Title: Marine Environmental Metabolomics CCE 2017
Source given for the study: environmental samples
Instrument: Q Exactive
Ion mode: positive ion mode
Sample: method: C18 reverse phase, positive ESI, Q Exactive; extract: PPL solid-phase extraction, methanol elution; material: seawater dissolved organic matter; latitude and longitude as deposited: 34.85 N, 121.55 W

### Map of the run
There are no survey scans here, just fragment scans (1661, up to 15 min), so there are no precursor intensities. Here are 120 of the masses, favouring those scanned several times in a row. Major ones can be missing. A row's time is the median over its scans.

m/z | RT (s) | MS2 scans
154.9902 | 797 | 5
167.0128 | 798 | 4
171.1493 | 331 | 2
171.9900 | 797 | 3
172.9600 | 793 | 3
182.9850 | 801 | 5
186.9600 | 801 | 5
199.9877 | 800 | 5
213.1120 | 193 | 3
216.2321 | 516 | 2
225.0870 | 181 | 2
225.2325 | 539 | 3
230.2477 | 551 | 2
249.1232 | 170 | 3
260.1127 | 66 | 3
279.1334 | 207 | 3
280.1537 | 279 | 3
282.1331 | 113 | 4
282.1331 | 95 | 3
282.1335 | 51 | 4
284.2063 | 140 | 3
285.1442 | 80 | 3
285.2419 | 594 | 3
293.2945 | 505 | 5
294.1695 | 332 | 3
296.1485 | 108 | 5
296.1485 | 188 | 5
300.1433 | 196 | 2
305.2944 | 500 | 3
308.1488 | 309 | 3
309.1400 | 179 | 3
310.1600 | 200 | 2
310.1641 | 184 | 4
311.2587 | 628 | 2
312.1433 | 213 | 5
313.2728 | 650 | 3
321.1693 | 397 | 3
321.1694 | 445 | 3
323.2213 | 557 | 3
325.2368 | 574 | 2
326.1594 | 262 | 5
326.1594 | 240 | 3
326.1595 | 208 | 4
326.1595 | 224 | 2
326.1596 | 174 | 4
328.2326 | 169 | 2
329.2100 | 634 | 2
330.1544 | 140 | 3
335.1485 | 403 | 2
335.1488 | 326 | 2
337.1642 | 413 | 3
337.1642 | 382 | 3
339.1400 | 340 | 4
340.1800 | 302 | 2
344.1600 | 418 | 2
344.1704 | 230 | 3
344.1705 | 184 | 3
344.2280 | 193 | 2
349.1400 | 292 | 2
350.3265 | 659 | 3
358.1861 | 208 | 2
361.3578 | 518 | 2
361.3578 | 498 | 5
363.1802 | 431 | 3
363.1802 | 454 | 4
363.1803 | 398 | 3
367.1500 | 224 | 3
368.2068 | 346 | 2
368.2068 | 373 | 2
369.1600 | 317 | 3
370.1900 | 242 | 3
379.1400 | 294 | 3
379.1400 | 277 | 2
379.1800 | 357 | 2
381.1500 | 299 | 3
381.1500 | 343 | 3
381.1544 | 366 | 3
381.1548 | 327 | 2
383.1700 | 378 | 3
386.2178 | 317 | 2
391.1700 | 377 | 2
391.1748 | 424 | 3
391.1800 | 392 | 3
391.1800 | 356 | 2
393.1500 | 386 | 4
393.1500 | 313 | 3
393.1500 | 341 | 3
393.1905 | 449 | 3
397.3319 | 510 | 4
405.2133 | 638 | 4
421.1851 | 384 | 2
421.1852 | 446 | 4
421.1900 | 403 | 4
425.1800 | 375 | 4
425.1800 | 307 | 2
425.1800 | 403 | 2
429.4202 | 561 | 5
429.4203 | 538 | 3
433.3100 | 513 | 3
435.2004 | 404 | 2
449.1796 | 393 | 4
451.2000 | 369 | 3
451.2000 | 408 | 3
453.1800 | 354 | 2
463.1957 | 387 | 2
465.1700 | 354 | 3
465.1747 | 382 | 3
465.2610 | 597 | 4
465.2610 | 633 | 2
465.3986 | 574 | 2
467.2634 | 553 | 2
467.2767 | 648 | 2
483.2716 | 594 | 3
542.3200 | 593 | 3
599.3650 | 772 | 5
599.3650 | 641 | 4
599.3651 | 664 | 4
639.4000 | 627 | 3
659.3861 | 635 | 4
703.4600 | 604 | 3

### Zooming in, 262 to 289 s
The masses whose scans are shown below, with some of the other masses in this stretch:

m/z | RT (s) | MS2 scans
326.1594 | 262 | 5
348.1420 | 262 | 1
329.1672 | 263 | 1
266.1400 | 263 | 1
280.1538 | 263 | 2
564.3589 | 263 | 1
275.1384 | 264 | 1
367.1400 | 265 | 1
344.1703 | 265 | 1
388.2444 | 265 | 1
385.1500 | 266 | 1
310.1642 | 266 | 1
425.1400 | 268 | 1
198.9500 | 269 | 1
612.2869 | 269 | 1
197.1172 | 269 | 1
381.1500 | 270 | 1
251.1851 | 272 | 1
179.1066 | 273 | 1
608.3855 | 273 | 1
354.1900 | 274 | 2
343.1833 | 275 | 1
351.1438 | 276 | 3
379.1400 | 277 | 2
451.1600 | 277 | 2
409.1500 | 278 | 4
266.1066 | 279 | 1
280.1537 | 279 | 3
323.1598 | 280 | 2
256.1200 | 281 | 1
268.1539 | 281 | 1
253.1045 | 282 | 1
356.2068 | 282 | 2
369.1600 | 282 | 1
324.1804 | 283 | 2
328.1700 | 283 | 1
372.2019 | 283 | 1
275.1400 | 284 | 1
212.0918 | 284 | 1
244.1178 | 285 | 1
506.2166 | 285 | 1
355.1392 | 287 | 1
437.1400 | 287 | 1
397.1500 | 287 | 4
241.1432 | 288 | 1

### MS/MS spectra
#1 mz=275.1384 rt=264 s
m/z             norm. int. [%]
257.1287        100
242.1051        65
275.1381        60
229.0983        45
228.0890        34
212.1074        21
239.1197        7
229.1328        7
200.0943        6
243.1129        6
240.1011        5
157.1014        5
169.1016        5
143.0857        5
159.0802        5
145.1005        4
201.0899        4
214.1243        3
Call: Likely formula C15H18N2O3 ([M+H]+, ion C15H19N2O3+).
Peaks: 275.1381 C15H19N2O3+ (precursor); 257.1287 C15H17N2O2+ (H2O lost); 243.1129 C14H15N2O2+ (CH4O lost); 242.1051 C14H14N2O2+•; 240.1011 C15H14NO2+ (H2O + NH3 lost); 229.1328 C14H17N2O+ (CH2O2 lost); 228.0890 C13H12N2O2+•; 212.1074 C14H14NO+ (CH5NO2 lost); 169.1016 C13H13+ (C2H6N2O3 lost); 159.0802 C11H11O+ (C4H8N2O2 lost); 143.0857 C11H11+ (C4H8N2O3 lost)

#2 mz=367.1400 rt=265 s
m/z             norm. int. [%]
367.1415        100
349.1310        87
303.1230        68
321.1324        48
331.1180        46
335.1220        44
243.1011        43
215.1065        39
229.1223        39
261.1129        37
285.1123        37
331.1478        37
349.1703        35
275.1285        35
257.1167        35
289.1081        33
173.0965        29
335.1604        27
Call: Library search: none. No confident formula. Mass differences fit 2 H2O to 331.1180.

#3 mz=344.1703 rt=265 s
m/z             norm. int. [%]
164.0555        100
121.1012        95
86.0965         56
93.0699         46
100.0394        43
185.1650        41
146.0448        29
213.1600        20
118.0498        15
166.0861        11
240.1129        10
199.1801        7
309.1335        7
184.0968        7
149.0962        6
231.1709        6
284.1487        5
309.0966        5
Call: Composition C16H26NO7+; not identified further.
Peaks: 309.1335 C16H21O6+ (H2O + NH3 lost); 284.1487 C14H22NO5+ (C2H4O2 lost); 184.0968 C9H14NO3+ (C7H12O4 lost); 166.0861 C9H12NO2+ (C7H14O5 lost); 164.0555 C5H10NO5+ (C11H16O2 lost); 149.0962 C10H13O+ (C6H13NO6 lost); 146.0448 C5H8NO4+ (C11H18O3 lost); 121.1012 C9H13+; 118.0498 C4H8NO3+; 100.0394 C4H6NO2+; 93.0699 C7H9+; 86.0965 C5H12N+

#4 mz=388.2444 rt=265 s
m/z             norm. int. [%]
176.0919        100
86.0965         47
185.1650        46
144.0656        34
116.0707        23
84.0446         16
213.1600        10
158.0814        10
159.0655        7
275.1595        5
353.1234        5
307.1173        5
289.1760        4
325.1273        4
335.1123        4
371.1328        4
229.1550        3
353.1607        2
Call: Likely formula C18H33N3O6 ([M+H]+, ion C18H34N3O6+).
Peaks: 289.1760 C13H25N2O5+ (C5H9NO lost); 275.1595 C12H23N2O5+ (C6H11NO lost); 213.1600 C11H21N2O2+ (C7H13NO4 lost); 185.1650 C10H21N2O+; 176.0919 C7H14NO4+; 159.0655 C7H11O4+; 158.0814 C7H12NO3+; 144.0656 C6H10NO3+; 116.0707 C5H10NO2+; 86.0965 C5H12N+; 84.0446 C4H6NO+

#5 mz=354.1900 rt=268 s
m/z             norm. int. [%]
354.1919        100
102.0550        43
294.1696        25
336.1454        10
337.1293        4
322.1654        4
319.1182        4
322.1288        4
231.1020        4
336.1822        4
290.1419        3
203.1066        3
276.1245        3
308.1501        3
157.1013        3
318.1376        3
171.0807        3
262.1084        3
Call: Best ion formula, uncertain: C18H28NO6+. A better scan would help confirm this.
Peaks: 354.1919 C18H28NO6+ (precursor); 322.1654 C17H24NO5+ (CH4O lost); 308.1501 C16H22NO5+ (C2H6O lost); 294.1696 C16H24NO4+ (C2H4O2 lost); 203.1066 C13H15O2+ (C5H13NO4 lost); 171.0807 C12H11O+; 102.0550 C4H8NO2+

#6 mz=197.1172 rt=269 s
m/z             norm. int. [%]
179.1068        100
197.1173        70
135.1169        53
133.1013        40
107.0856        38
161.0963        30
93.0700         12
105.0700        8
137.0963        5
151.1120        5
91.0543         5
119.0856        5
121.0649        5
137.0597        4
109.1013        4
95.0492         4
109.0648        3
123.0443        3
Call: Neutral formula C11H16O3 ([M+H]+); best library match Loliolide, SMILES CC1(C)CC(O)CC2(C)OC(=O)C=C12.
Peaks: 197.1173 C11H17O3+ (precursor); 179.1068 C11H15O2+ (H2O lost); 161.0963 C11H13O+ (2 H2O lost); 151.1120 C10H15O+ (CH2O2 lost); 137.0963 C9H13O+ (C2H4O2 lost); 137.0597 C8H9O2+ (C3H8O lost); 135.1169 C10H15+ (CH2O3 lost); 133.1013 C10H13+ (CH2O2 + H2O lost); 123.0443 C7H7O2+ (C4H10O lost); 121.0649 C8H9O+ (C3H8O2 lost); 119.0856 C9H11+ (C2H6O3 lost); 109.1013 C8H13+ (C3H4O3 lost); 109.0648 C7H9O+ (C4H8O2 lost); 107.0856 C8H11+ (C3H6O3 lost); 105.0700 C8H9+ (C3H8O3 lost); 95.0492 C6H7O+ (C5H10O2 lost); 93.0700 C7H9+ (C4H8O3 lost); 91.0543 C7H7+ (C4H10O3 lost)

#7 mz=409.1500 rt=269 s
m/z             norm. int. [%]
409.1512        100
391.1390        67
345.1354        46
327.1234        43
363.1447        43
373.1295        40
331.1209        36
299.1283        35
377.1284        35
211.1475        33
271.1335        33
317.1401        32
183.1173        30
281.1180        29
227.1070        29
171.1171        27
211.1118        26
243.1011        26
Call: Tentatively Eurycomanone, C=C1C(O)C2(O)OCC34C(CC5C(C)=CC(=O)C(O)C5(C)C23)OC(=O)C(O)C14O or a related isomer (C20H24O9, [M+H]+).
Peaks: 409.1512 C20H25O9+ (precursor); 391.1390 C20H23O8+ (H2O lost); 373.1295 C20H21O7+ (2 H2O lost); 363.1447 C19H23O7+ (CH2O2 lost); 327.1234 C19H19O5+; 299.1283 C18H19O4+ (C2H6O5 lost); 281.1180 C18H17O3+; 271.1335 C17H19O3+ (C3H6O6 lost); 243.1011 C15H15O3+ (C5H10O6 lost); 227.1070 C15H15O2+ (C5H10O7 lost); 211.1475 C16H19+ (C4H6O9 lost); 211.1118 C15H15O+ (C5H10O8 lost); 183.1173 C14H15+; 171.1171 C13H15+
Ranked candidates for C20H24O9 [M+H]+: Eurycomanone, C=C1C(O)C2(O)OCC34C(CC5C(C)=CC(=O)C(O)C5(C)C23)OC(=O)C(O)C14O (0.19); CC1C(=O)OC2C(O)C34C5CC(C(C)(C)C)C36CC(=O)OC6OC4(C(=O)O5)C12O (0.09); CC1=CC(=O)C(O)C2(C)C1CC1OC(=O)C(O)C3(O)C(C)C4(O)C(=O)OCC13C42 (0.07); something else (0.65)

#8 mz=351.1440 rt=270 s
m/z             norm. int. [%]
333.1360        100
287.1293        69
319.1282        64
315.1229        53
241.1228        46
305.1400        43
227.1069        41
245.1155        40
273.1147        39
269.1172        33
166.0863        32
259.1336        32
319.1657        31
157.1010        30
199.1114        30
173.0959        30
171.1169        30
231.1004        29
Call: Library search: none. No confident formula. Mass differences fit 2 H2O to 315.1229, CH2O2 + H2O to 287.1293. Small ions: 171.1169 C13H15+.

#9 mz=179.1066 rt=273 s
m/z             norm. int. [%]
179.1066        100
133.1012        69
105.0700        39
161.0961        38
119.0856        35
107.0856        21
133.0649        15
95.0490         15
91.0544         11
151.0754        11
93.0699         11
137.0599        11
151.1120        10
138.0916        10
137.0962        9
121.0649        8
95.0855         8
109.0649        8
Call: Appears at about the same time as scan 6, and together they fit one molecule, C11H16O3, as [M+H]+ there and [M+H-H2O]+ here. The ion is then C11H15O2+.
Peaks: 179.1066 C11H15O2+ (precursor); 161.0961 C11H13O+ (H2O lost); 151.1120 C10H15O+ (CO lost); 151.0754 C9H11O2+ (C2H4 lost); 137.0962 C9H13O+ (C2H2O lost); 137.0599 C8H9O2+ (C3H6 lost); 133.1012 C10H13+ (CH2O2 lost); 133.0649 C9H9O+ (C2H6O lost); 121.0649 C8H9O+ (C3H6O lost); 119.0856 C9H11+ (C2H4O2 lost); 109.0649 C7H9O+ (C4H6O lost); 107.0856 C8H11+ (C3H4O2 lost); 105.0700 C8H9+ (C3H6O2 lost); 95.0855 C7H11+ (C4H4O2 lost); 95.0490 C6H7O+ (C5H8O lost); 93.0699 C7H9+ (C4H6O2 lost); 91.0544 C7H7+ (C4H8O2 lost)

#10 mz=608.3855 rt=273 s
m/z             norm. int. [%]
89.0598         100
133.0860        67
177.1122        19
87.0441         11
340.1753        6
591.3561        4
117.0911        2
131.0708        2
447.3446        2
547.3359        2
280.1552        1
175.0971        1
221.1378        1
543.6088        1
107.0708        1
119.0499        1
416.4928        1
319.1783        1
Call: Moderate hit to HO-PEG13-OH, OCCOCCOCCOCCOCCOCCOCCOCCOCCOCCOCCOCCOCCO; C26H54O14 as [M+NH4]+. The formula is firmer than the structure.
Peaks: 221.1378 C10H21O5+; 177.1122 C8H17O4+; 133.0860 C6H13O3+; 117.0911 C6H13O2+; 89.0598 C4H9O2+; 87.0441 C4H7O2+

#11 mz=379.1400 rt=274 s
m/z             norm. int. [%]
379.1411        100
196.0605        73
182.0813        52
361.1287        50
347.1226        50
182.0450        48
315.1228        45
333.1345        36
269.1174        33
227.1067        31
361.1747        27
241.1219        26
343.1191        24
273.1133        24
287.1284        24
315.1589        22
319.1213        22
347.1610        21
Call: Composition C19H23O8+; not identified further. A better scan would help confirm this.
Peaks: 379.1411 C19H23O8+ (precursor); 361.1287 C19H21O7+ (H2O lost); 333.1345 C18H21O6+ (CH2O2 lost); 315.1228 C18H19O5+ (CH2O2 + H2O lost); 287.1284 C17H19O4+ (C2H4O4 lost); 269.1174 C17H17O3+ (C2H6O5 lost); 241.1219 C16H17O2+ (C3H6O6 lost); 227.1067 C15H15O2+ (C4H8O6 lost)

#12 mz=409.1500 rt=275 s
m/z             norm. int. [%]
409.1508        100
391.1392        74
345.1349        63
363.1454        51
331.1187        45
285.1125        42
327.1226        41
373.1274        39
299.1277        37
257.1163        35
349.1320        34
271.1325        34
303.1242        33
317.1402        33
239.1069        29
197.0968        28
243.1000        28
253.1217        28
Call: Likely formula C20H24O9 ([M+H]+, ion C20H25O9+).
Peaks: 409.1508 C20H25O9+ (precursor); 391.1392 C20H23O8+ (H2O lost); 373.1274 C20H21O7+ (2 H2O lost); 331.1187 C18H19O6+ (C2H6O3 lost); 327.1226 C19H19O5+; 299.1277 C18H19O4+ (C2H6O5 lost); 285.1125 C17H17O4+ (C3H8O5 lost); 271.1325 C17H19O3+ (C3H6O6 lost); 257.1163 C16H17O3+ (C4H8O6 lost); 253.1217 C17H17O2+ (C3H8O7 lost); 239.1069 C16H15O2+ (C4H10O7 lost); 197.0968 C14H13O+

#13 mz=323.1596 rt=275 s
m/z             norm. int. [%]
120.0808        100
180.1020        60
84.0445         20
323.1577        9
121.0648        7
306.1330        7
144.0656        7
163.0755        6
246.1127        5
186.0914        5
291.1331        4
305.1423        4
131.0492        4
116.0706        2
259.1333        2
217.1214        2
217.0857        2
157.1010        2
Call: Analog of 3-amino-4-((1-methoxy-1-oxo-3-phenylpropan-2-yl)amino)-2-oxobutanoic acid pentanoyl chloride (CCCCC(=O)NC(CNC(Cc1ccccc1)C(=O)OC)C(=O)C(=O)O); mass difference -56.0262, -C3H4O. 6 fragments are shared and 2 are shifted. So [M+H]+ of C16H22N2O5. The formula is firmer than the structure.
Peaks: 323.1577 C16H23N2O5+ (precursor); 180.1020 C10H14NO2+ (C6H9NO3 lost); 163.0755 C10H11O2+ (C6H12N2O3 lost); 144.0656 C6H10NO3+ (C10H13NO2 lost); 131.0492 C9H7O+ (C7H16N2O4 lost); 121.0648 C8H9O+; 120.0808 C8H10N+; 116.0706 C5H10NO2+

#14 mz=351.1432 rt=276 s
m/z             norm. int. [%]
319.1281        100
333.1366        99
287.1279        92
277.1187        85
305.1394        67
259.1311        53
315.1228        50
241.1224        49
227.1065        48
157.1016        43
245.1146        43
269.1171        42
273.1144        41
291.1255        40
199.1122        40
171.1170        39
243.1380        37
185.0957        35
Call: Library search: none. No confident formula. Mass differences fit 2 H2O to 315.1228, CH2O2 + H2O to 287.1279. Small ions: 171.1170 C13H15+.

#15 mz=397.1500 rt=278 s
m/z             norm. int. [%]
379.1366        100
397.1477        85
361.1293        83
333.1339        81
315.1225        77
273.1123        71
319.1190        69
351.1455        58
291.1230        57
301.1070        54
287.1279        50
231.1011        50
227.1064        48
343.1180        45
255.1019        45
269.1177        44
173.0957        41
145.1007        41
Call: Likely formula C19H24O9 ([M+H]+, ion C19H25O9+).
Peaks: 397.1477 C19H25O9+ (precursor); 361.1293 C19H21O7+ (2 H2O lost); 343.1180 C19H19O6+ (3 H2O lost); 333.1339 C18H21O6+ (CH2O2 + H2O lost); 315.1225 C18H19O5+; 301.1070 C17H17O5+; 291.1230 C16H19O5+ (C3H6O4 lost); 287.1279 C17H19O4+ (C2H6O5 lost); 273.1123 C16H17O4+ (C3H8O5 lost); 269.1177 C17H17O3+; 255.1019 C16H15O3+; 231.1011 C14H15O3+ (C5H10O6 lost); 227.1064 C15H15O2+ (C4H10O7 lost); 173.0957 C12H13O+

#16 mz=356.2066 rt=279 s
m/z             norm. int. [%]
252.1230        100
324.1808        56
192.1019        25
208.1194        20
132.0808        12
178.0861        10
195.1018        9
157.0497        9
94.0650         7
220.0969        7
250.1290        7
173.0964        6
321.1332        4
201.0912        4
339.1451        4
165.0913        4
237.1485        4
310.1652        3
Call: Likely formula C18H29NO6 ([M+H]+, ion C18H30NO6+).
Peaks: 324.1808 C17H26NO5+ (CH4O lost); 252.1230 C13H18NO4+ (C5H12O2 lost); 250.1290 C10H20NO6+ (C8H10 lost); 195.1018 C11H15O3+ (C7H15NO3 lost); 192.1019 C11H14NO2+ (C7H16O4 lost); 178.0861 C10H12NO2+ (C8H18O4 lost); 173.0964 C12H13O+; 157.0497 C7H9O4+ (C11H21NO2 lost); 132.0808 C9H10N+; 94.0650 C6H8N+

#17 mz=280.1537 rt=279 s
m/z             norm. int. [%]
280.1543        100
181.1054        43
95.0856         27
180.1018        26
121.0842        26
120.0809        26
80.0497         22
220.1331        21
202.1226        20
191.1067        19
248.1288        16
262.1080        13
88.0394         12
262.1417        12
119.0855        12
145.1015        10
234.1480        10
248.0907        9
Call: Composition C15H22NO4+; not identified further. May be an in-source fragment.
Peaks: 280.1543 C15H22NO4+ (precursor); 248.1288 C14H18NO3+ (CH4O lost); 234.1480 C14H20NO2+ (CH2O2 lost); 220.1331 C13H18NO2+ (C2H4O2 lost); 202.1226 C13H16NO+ (C2H6O3 lost); 191.1067 C12H15O2+ (C3H7NO2 lost); 180.1018 C10H14NO2+ (C5H8O2 lost); 120.0809 C8H10N+ (C7H12O4 lost); 119.0855 C9H11+ (C6H11NO4 lost); 95.0856 C7H11+ (C8H11NO4 lost); 88.0394 C3H6NO2+ (C12H16O2 lost); 80.0497 C5H6N+

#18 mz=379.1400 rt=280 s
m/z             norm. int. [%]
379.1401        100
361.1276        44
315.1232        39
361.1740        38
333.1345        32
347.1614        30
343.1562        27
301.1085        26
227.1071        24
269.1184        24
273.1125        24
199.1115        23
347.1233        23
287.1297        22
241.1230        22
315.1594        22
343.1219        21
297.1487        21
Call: Best ion formula, uncertain: C19H23O8+.
Peaks: 379.1401 C19H23O8+ (precursor); 361.1276 C19H21O7+ (H2O lost); 333.1345 C18H21O6+ (CH2O2 lost); 315.1232 C18H19O5+ (CH2O2 + H2O lost); 273.1125 C16H17O4+ (C3H6O4 lost); 241.1230 C16H17O2+ (C3H6O6 lost); 227.1071 C15H15O2+ (C4H8O6 lost); 199.1115 C14H15O+ (C5H8O7 lost)

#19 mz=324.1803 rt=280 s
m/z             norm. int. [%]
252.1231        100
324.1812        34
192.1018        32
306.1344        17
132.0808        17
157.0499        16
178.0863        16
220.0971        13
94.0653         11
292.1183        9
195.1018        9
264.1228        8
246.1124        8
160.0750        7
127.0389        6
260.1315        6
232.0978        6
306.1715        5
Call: The ion is best explained as C17H26NO5+.
Peaks: 324.1812 C17H26NO5+ (precursor); 264.1228 C14H18NO4+ (C3H8O lost); 252.1231 C13H18NO4+ (C4H8O lost); 246.1124 C14H16NO3+; 220.0971 C12H14NO3+ (C5H12O2 lost); 195.1018 C11H15O3+ (C6H11NO2 lost); 192.1018 C11H14NO2+ (C6H12O3 lost); 178.0863 C10H12NO2+ (C7H14O3 lost); 160.0750 C10H10NO+ (C7H16O4 lost); 157.0499 C7H9O4+ (C10H17NO lost); 132.0808 C9H10N+ (C8H16O5 lost); 127.0389 C6H7O3+ (C11H19NO2 lost); 94.0653 C6H8N+

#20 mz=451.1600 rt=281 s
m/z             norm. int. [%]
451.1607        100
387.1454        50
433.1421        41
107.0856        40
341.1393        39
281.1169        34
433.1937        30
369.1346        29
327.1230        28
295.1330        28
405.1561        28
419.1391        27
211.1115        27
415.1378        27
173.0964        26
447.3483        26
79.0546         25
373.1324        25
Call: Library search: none. No confident formula. Mass differences fit CH2O2 + H2O to 387.1454. Small ions: 107.0856 C8H11+, 79.0546 C6H7+.

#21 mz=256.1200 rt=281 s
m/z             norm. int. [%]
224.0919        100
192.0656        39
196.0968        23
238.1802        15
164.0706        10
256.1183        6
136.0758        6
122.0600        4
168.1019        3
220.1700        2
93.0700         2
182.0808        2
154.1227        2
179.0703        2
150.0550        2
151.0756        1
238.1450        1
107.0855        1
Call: Likely calcium adduct ion: CaC9H23NO3Na+.

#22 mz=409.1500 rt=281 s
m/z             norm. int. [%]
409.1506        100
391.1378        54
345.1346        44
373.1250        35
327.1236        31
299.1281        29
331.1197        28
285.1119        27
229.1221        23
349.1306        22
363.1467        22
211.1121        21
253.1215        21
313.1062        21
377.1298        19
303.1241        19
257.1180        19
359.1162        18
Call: Tentatively Eurycomanone, C=C1C(O)C2(O)OCC34C(CC5C(C)=CC(=O)C(O)C5(C)C23)OC(=O)C(O)C14O or a related isomer (C20H24O9, [M+H]+).
Peaks: 409.1506 C20H25O9+ (precursor); 391.1378 C20H23O8+ (H2O lost); 345.1346 C19H21O6+ (CH2O2 + H2O lost); 327.1236 C19H19O5+; 313.1062 C18H17O5+; 299.1281 C18H19O4+ (C2H6O5 lost); 285.1119 C17H17O4+ (C3H8O5 lost); 257.1180 C16H17O3+ (C4H8O6 lost); 253.1215 C17H17O2+ (C3H8O7 lost); 229.1221 C15H17O2+ (C5H8O7 lost); 211.1121 C15H15O+ (C5H10O8 lost)
Ranked candidates for C20H24O9 [M+H]+: Eurycomanone, C=C1C(O)C2(O)OCC34C(CC5C(C)=CC(=O)C(O)C5(C)C23)OC(=O)C(O)C14O (0.19); CC1C(=O)OC2C(O)C34C5CC(C(C)(C)C)C36CC(=O)OC6OC4(C(=O)O5)C12O (0.09); CC1=CC(=O)C(O)C2(C)C1CC1OC(=O)C(O)C3(O)C(C)C4(O)C(=O)OCC13C42 (0.07); something else (0.65)

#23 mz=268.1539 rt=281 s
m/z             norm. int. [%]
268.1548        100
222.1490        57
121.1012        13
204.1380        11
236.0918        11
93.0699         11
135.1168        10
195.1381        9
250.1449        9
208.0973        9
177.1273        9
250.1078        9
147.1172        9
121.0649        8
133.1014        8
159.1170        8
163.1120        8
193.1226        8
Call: Composition C14H22NO4+; not identified further.
Peaks: 268.1548 C14H22NO4+ (precursor); 222.1490 C13H20NO2+ (CH2O2 lost); 208.0973 C11H14NO3+ (C3H8O lost); 204.1380 C13H18NO+ (CH2O2 + H2O lost); 195.1381 C12H19O2+ (C2H3NO2 lost); 193.1226 C12H17O2+ (C2H5NO2 lost); 177.1273 C12H17O+ (C2H5NO3 lost); 163.1120 C11H15O+ (C3H7NO3 lost); 159.1170 C12H15+ (C2H7NO4 lost); 147.1172 C11H15+ (C3H7NO4 lost); 135.1168 C10H15+ (C4H7NO4 lost); 133.1014 C10H13+ (C4H9NO4 lost); 121.1012 C9H13+ (C5H9NO4 lost); 121.0649 C8H9O+ (C6H13NO3 lost); 93.0699 C7H9+ (C7H13NO4 lost)

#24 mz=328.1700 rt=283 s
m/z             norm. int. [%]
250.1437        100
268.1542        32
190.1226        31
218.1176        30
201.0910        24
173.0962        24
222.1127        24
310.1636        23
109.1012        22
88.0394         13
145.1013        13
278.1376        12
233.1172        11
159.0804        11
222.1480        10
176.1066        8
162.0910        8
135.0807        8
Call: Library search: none. No confident formula. Small ions: 135.0807 C9H11O+, 109.1012 C8H13+, 88.0394 C3H6NO2+.

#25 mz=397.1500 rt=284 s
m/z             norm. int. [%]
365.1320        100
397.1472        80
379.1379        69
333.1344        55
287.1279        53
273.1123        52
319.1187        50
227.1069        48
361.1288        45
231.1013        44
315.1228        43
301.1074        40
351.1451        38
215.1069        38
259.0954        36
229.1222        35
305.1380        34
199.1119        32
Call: Likely formula C19H24O9 ([M+H]+, ion C19H25O9+).
Peaks: 397.1472 C19H25O9+ (precursor); 379.1379 C19H23O8+ (H2O lost); 361.1288 C19H21O7+ (2 H2O lost); 351.1451 C18H23O7+ (CH2O2 lost); 333.1344 C18H21O6+ (CH2O2 + H2O lost); 319.1187 C17H19O6+ (C2H6O3 lost); 315.1228 C18H19O5+; 305.1380 C17H21O5+ (C2H4O4 lost); 301.1074 C17H17O5+; 287.1279 C17H19O4+ (C2H6O5 lost); 273.1123 C16H17O4+ (C3H8O5 lost); 231.1013 C14H15O3+ (C5H10O6 lost); 229.1222 C15H17O2+ (C4H8O7 lost); 227.1069 C15H15O2+ (C4H10O7 lost); 215.1069 C14H15O2+ (C5H10O7 lost); 199.1119 C14H15O+ (C5H10O8 lost)

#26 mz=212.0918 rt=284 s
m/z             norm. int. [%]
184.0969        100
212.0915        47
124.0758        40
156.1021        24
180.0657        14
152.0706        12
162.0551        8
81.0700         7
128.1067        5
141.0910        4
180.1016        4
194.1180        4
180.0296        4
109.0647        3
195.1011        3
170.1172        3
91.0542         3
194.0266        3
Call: Composition C10H14NO4+; not identified further.
Peaks: 212.0915 C10H14NO4+ (precursor); 184.0969 C9H14NO3+ (CO lost); 180.0657 C9H10NO3+ (CH4O lost); 162.0551 C9H8NO2+; 156.1021 C8H14NO2+ (C2O2 lost); 152.0706 C8H10NO2+ (C2H4O2 lost); 141.0910 C8H13O2+ (C2HNO2 lost); 128.1067 C7H14NO+ (C3O3 lost); 124.0758 C7H10NO+ (C3H4O3 lost); 81.0700 C6H9+ (C4H5NO4 lost)

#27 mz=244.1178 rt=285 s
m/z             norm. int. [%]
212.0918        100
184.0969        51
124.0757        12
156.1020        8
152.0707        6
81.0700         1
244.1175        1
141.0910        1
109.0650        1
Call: Composition C11H18NO5+; not identified further.
Peaks: 244.1175 C11H18NO5+ (precursor); 212.0918 C10H14NO4+ (CH4O lost); 184.0969 C9H14NO3+ (C2H4O2 lost); 156.1020 C8H14NO2+ (C3H4O3 lost); 152.0707 C8H10NO2+ (C3H8O3 lost); 124.0757 C7H10NO+ (C4H8O4 lost)

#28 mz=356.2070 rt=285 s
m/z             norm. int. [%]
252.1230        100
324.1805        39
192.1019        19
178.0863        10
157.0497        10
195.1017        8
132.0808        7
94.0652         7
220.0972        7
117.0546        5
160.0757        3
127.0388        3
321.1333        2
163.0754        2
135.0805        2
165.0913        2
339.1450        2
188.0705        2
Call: Likely formula C18H29NO6 ([M+H]+, ion C18H30NO6+).
Peaks: 324.1805 C17H26NO5+ (CH4O lost); 252.1230 C13H18NO4+ (C5H12O2 lost); 195.1017 C11H15O3+ (C7H15NO3 lost); 192.1019 C11H14NO2+ (C7H16O4 lost); 178.0863 C10H12NO2+ (C8H18O4 lost); 157.0497 C7H9O4+ (C11H21NO2 lost); 132.0808 C9H10N+; 117.0546 C5H9O3+; 94.0652 C6H8N+

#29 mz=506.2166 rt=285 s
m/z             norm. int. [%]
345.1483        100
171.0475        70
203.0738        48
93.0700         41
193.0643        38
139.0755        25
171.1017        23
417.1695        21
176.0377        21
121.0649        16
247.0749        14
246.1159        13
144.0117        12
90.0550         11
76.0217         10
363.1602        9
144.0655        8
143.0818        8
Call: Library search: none. Formula candidates: C21H36N3O9S+ 0.52. The first would be C21H35N3O9S as [M+H]+. If C21H36N3O9S+: fragments: 417.1695 C18H29N2O7S+, 345.1483 C15H25N2O5S+, 246.1159 C11H20NO3S+, 203.0738 C9H15O3S+, 176.0377 C6H10NO3S+, 171.1017 C9H15O3+, 171.0475 C8H11O2S+, 144.0655 C6H10NO3+, 144.0117 C5H6NO2S+, 143.0818 C6H11N2O2+, 139.0755 C8H11O2+, 121.0649 C8H9O+, 93.0700 C7H9+, 90.0550 C3H8NO2+, 76.0217 C2H6NS+.

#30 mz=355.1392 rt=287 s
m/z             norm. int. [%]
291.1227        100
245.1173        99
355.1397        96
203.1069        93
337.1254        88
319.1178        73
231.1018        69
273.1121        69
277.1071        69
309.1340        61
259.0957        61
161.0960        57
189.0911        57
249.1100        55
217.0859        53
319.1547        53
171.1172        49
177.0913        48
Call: Likely formula C17H22O8 ([M+H]+, ion C17H23O8+).
Peaks: 355.1397 C17H23O8+ (precursor); 319.1178 C17H19O6+ (2 H2O lost); 309.1340 C16H21O6+ (CH2O2 lost); 291.1227 C16H19O5+ (CH2O2 + H2O lost); 277.1071 C15H17O5+ (C2H6O3 lost); 273.1121 C16H17O4+; 259.0957 C15H15O4+; 245.1173 C15H17O3+ (C2H6O5 lost); 231.1018 C14H15O3+ (C3H8O5 lost); 217.0859 C13H13O3+ (C4H10O5 lost); 203.1069 C13H15O2+ (C4H8O6 lost); 189.0911 C12H13O2+ (C5H10O6 lost); 177.0913 C11H13O2+ (C6H10O6 lost); 171.1172 C13H15+ (C4H8O8 lost); 161.0960 C11H13O+ (C6H10O7 lost)

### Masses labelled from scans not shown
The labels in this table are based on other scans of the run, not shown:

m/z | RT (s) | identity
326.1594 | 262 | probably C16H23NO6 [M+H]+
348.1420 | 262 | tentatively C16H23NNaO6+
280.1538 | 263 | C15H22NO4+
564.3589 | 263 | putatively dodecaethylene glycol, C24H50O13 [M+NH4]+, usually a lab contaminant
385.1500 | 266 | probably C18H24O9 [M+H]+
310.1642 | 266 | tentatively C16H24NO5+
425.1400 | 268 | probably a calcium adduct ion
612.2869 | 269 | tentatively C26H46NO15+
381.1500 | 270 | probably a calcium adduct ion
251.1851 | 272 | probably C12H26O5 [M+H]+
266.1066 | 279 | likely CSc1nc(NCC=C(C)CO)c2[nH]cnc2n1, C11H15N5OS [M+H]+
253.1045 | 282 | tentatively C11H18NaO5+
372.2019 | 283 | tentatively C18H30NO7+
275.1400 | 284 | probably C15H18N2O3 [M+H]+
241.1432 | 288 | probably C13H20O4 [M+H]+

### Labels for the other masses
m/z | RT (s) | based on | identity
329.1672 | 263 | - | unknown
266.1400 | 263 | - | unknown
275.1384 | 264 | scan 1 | probably C15H18N2O3 [M+H]+
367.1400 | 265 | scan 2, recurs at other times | unknown (perhaps background, or a peak's tail)
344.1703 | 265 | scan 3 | C16H26NO7+
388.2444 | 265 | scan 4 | probably C18H33N3O6 [M+H]+
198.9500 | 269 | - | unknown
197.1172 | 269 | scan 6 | putatively Loliolide, C11H16O3 [M+H]+
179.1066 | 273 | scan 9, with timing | probably [M+H-H2O]+ of the molecule that gives 197.1172 (putatively Loliolide)
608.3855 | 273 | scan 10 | tentatively HO-PEG13-OH or an isomer, C26H54O14 [M+NH4]+, usually a lab contaminant
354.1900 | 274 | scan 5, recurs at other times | tentatively C18H28NO6+ (perhaps background, or a peak's tail)
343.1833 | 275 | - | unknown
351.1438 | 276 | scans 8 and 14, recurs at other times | unknown (perhaps background, or a peak's tail)
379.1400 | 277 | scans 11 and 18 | probably C19H23O8+
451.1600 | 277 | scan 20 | unknown
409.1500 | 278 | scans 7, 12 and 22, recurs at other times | tentatively Eurycomanone or an isomer, C20H24O9 [M+H]+ (perhaps background, or a peak's tail)
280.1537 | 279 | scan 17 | C15H22NO4+
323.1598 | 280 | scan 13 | probably C16H22N2O5 [M+H]+
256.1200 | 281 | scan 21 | probably a calcium adduct ion
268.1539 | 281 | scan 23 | C14H22NO4+
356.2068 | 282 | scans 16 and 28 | probably C18H29NO6 [M+H]+
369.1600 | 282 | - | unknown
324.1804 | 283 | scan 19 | C17H26NO5+
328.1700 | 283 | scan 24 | unknown
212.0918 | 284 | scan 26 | C10H14NO4+
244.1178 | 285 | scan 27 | C11H18NO5+
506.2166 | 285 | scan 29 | unknown
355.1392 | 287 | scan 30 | probably C17H22O8 [M+H]+
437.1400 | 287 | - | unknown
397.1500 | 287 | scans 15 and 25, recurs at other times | probably C19H24O9 [M+H]+ (perhaps background, or a peak's tail)

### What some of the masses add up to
- At 269 s, 2 masses probably come from one molecule, putatively Loliolide (C11H16O3): 197.1172 [M+H]+ and 179.1066 [M+H-H2O]+.